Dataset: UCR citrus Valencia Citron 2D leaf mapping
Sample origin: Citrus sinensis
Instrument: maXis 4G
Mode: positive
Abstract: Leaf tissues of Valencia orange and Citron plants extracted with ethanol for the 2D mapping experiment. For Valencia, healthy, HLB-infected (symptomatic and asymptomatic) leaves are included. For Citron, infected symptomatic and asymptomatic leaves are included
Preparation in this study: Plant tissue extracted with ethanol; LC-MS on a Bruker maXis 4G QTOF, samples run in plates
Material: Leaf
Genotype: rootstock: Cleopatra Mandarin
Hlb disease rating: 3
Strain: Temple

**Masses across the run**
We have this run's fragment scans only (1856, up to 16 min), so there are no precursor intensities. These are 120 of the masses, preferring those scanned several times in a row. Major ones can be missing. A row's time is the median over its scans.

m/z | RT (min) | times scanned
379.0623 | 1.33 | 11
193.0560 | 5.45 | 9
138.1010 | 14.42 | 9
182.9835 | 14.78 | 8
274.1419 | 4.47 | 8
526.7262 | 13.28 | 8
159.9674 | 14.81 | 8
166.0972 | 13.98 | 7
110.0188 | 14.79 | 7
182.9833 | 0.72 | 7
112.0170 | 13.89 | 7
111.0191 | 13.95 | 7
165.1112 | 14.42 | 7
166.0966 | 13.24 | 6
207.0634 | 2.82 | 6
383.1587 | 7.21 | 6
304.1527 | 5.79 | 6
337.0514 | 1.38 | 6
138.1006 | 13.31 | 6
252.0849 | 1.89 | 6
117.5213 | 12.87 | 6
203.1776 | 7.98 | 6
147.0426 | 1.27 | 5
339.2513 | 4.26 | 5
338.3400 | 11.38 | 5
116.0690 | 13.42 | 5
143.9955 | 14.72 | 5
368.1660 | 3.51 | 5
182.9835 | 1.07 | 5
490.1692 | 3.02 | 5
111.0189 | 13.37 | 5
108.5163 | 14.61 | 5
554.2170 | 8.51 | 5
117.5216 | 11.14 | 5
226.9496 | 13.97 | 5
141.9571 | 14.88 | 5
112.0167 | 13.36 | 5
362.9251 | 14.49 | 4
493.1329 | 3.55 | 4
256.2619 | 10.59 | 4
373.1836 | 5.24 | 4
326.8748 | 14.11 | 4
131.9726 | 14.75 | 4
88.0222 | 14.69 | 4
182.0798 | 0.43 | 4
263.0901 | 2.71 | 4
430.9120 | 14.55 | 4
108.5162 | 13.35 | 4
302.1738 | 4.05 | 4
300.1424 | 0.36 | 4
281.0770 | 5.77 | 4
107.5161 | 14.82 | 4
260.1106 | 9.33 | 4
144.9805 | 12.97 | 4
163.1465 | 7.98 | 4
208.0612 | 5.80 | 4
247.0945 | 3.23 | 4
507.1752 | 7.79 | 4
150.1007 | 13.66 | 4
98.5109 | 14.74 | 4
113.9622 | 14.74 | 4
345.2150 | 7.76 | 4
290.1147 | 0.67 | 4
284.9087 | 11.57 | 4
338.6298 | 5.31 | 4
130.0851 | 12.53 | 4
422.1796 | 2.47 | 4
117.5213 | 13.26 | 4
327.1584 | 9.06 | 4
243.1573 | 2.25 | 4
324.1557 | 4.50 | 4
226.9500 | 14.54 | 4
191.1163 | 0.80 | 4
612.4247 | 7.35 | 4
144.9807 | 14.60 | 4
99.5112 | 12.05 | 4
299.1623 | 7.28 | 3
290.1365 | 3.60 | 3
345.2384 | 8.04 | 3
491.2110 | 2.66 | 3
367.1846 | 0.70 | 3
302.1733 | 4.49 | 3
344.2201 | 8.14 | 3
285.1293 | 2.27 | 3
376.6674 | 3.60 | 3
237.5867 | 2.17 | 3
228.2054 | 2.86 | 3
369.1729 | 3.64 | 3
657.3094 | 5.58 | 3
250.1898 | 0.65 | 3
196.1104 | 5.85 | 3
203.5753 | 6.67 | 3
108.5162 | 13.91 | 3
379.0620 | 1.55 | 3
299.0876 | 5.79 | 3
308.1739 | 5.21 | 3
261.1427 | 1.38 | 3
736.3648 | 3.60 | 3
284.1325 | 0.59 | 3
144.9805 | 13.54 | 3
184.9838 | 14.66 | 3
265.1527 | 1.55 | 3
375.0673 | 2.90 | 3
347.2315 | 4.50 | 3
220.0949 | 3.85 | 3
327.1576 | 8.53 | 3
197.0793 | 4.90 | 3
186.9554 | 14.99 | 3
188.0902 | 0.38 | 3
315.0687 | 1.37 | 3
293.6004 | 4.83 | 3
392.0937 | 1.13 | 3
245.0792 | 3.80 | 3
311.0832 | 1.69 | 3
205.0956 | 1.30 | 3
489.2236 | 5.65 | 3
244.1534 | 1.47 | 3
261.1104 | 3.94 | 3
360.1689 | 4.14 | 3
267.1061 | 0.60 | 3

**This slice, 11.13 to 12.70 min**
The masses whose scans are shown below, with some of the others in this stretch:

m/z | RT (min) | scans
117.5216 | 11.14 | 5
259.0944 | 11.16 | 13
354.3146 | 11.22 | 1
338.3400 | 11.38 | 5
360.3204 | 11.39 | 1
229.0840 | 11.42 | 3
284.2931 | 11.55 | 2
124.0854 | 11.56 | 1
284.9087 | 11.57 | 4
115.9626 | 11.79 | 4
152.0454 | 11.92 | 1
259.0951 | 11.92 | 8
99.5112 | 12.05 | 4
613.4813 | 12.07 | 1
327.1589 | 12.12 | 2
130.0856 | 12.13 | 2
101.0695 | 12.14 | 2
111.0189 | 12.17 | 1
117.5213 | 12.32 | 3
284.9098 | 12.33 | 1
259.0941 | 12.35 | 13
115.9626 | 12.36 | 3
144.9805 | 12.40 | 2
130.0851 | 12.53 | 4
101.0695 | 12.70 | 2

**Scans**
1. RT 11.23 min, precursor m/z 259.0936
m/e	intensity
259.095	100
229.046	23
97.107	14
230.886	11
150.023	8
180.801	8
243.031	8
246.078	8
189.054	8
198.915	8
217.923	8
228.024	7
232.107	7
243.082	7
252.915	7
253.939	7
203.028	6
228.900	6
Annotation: Precursor loses C4H8 to 203.028. No confident formula. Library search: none.

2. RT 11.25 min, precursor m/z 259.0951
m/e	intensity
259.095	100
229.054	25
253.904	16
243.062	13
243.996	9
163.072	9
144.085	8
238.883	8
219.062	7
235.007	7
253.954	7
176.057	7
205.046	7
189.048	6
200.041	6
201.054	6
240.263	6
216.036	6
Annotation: The ion is C15H15O4+. A better scan would help confirm this.

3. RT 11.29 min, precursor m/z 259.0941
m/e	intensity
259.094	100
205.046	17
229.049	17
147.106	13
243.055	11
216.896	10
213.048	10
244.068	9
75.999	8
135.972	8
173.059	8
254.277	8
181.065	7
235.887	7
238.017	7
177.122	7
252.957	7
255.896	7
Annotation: The ion is C15H15O4+. A better scan would help confirm this.

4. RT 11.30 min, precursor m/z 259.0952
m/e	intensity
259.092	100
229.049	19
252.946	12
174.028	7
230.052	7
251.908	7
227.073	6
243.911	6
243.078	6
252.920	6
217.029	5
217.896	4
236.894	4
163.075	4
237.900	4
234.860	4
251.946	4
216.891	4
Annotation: The ion is C15H15O4+. A better scan would help confirm this.

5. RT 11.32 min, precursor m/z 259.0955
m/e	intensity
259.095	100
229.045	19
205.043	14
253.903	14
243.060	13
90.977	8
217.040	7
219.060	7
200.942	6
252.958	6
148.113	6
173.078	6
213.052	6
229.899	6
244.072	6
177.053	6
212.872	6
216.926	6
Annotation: The ion is C15H15O4+. A better scan would help confirm this.

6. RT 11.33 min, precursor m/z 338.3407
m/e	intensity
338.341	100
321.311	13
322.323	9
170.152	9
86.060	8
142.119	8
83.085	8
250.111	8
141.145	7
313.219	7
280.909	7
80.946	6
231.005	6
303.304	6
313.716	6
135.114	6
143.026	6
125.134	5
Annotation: Ion formula probably C22H44NO+.

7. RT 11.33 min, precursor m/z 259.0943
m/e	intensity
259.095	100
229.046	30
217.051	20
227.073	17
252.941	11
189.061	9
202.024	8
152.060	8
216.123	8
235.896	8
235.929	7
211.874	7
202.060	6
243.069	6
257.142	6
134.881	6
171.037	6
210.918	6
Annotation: Ion formula probably C15H15O4+. A better scan would help confirm this.

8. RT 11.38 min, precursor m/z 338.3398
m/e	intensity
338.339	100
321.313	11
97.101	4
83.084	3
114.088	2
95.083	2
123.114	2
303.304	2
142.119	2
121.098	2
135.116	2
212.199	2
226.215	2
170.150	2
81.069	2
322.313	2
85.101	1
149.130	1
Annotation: Tentatively the lipid FA 22:1 amide (C22H43NO, [M+H]+). (p = 0.50).
Peaks: 81.069 C6H9+ | 83.084 C6H11+ | 85.101 C6H13+ | 97.101 C7H13+ | 135.116 C10H15+ | 149.130 C11H17+ | 212.199 C13H26NO+ | 226.215 C14H28NO+ | 303.304 C22H39+ | 321.313 C22H41O+ | 338.339 precursor

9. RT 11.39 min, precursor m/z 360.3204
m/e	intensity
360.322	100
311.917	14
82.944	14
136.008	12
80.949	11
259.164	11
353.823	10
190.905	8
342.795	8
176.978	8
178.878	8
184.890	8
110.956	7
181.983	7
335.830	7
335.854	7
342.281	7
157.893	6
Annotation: Comes out with scan 8, and together they fit one molecule, C22H43NO, as [M+H]+ there and [M+Na]+ here. That would make the ion C22H43NNaO+.

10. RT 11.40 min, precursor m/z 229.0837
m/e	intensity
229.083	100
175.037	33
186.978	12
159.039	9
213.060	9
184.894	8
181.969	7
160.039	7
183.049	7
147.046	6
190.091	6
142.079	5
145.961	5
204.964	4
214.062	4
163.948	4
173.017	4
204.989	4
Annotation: The ion is C14H13O3+. A better scan would help confirm this.

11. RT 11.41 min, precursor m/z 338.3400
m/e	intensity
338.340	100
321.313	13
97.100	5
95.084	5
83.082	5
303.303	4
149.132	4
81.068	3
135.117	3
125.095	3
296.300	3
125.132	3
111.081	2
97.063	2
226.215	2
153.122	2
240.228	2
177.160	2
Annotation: Tentatively the lipid FA 22:1 amide (C22H43NO, [M+H]+). (p = 0.59).
Peaks: 81.068 C6H9+ | 95.084 C7H11+ | 97.063 C6H9O+ | 97.100 C7H13+ | 125.095 C8H13O+ | 125.132 C9H17+ | 135.117 C10H15+ | 149.132 C11H17+ | 226.215 C14H28NO+ | 303.303 C22H39+ | 321.313 C22H41O+ | 338.340 precursor

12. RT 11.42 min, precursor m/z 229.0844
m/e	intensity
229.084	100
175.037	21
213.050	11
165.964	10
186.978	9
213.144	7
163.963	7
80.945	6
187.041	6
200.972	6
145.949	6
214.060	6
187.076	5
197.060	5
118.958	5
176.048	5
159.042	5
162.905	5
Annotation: The ion is C14H13O3+. A better scan would help confirm this.

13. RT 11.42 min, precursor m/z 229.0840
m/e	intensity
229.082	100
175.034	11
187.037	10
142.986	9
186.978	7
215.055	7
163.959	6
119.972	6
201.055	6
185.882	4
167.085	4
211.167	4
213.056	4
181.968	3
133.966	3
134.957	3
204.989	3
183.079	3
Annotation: The ion is C14H13O3+. A better scan would help confirm this.

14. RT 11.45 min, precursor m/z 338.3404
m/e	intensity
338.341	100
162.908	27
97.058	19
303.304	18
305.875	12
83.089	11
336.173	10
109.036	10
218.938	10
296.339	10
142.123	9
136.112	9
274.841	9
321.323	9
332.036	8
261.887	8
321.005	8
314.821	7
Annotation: The ion is C22H44NO+. A better scan would help confirm this.

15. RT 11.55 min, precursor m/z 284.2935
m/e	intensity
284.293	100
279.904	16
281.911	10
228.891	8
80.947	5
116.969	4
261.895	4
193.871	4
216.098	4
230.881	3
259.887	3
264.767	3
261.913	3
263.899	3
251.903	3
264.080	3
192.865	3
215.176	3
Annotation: Ion formula probably C18H38NO+. A better scan would help confirm this.

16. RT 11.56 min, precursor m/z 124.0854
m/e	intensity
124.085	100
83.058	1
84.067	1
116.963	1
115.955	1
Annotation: Likely inorganic or metal-containing ion. A better scan would help confirm this. (p = 0.61)

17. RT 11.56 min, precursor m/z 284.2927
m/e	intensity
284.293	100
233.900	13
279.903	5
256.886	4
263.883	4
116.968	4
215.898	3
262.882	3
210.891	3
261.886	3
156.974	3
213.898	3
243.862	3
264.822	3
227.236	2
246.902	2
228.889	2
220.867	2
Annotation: Ion formula probably C18H38NO+. A better scan would help confirm this.

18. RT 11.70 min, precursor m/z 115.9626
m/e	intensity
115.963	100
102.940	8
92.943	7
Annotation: Likely inorganic or metal-containing ion. A better scan would help confirm this. (p = 0.77)

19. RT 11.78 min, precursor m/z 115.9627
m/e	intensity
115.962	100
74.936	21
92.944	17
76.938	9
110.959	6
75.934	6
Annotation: Likely inorganic or metal-containing ion. (p = 0.80)

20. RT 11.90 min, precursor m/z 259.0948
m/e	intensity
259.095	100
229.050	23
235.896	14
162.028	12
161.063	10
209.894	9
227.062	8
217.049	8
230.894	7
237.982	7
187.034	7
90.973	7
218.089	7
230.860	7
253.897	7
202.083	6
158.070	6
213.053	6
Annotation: The ion is C15H15O4+. A better scan would help confirm this.

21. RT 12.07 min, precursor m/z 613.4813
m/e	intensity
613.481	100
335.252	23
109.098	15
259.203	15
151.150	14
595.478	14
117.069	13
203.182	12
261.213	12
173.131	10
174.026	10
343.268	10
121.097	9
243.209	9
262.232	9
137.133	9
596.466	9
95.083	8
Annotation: The ion is C39H65O5+. A better scan would help confirm this.

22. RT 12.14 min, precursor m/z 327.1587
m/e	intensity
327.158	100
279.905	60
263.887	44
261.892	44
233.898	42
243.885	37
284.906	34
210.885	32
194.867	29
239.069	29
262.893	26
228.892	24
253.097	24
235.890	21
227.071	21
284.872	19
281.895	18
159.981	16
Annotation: Ion formula probably C20H23O4+. A better scan would help confirm this. Much of the strong signal is not assigned to this ion.

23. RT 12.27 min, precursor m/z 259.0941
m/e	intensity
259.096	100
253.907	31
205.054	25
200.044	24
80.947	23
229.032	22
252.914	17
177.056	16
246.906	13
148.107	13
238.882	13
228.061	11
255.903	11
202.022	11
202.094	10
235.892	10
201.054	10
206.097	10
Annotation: The ion is C15H15O4+. A better scan would help confirm this. Much of the strong signal is not assigned to this ion.

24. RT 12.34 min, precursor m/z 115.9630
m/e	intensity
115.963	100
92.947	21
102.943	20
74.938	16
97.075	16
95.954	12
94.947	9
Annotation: Likely inorganic or metal-containing ion. A better scan would help confirm this. (p = 0.77)

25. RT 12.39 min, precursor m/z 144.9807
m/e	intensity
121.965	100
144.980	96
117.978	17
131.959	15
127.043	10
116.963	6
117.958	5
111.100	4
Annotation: Ion formula probably C2H7ClO3P+. A better scan would help confirm this. Much of the strong signal is not assigned to this ion.

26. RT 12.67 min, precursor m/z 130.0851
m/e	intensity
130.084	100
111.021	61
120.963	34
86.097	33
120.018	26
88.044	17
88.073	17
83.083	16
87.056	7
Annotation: Ion formula probably C6H12NO2+. A better scan would help confirm this.

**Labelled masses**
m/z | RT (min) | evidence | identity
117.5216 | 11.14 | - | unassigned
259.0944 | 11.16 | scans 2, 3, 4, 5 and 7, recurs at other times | probably C15H15O4+ (perhaps background, or a peak's tail)
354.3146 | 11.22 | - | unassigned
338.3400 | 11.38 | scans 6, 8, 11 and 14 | tentatively FA 22:1 amide, C22H43NO [M+H]+, usually a lab contaminant
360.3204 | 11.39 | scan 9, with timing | probably [M+Na]+ of the molecule that gives 338.3400 (tentatively FA 22:1 amide), usually a lab contaminant
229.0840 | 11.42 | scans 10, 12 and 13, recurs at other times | probably C14H13O3+ (perhaps background, or a peak's tail)
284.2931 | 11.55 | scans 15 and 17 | tentatively C18H38NO+
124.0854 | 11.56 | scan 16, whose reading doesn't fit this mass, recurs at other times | unassigned (perhaps background, or a peak's tail)
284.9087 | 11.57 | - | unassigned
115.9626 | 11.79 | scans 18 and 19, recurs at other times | probably an inorganic or metal-containing ion (perhaps background, or a peak's tail)
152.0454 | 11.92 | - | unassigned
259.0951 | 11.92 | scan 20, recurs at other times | probably C15H15O4+ (perhaps background, or a peak's tail)
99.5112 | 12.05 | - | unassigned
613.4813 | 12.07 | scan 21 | probably C39H65O5+
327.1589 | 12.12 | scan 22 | tentatively C20H23O4+ (the spectrum may be mixed)
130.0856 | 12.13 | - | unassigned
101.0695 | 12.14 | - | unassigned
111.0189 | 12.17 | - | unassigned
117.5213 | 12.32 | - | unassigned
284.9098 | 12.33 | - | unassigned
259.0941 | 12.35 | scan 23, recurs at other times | probably C15H15O4+ (the spectrum may be mixed) (perhaps background, or a peak's tail)
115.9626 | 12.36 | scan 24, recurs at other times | probably an inorganic or metal-containing ion (perhaps background, or a peak's tail)
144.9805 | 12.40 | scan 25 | tentatively C2H7ClO3P+ (the spectrum may be mixed)
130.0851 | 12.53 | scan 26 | tentatively C6H12NO2+
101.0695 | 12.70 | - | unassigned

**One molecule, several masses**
- At 11.38 min, 2 masses probably come from one molecule, tentatively FA 22:1 amide (C22H43NO), usually a lab contaminant: 338.3400 [M+H]+ and 360.3204 [M+Na]+.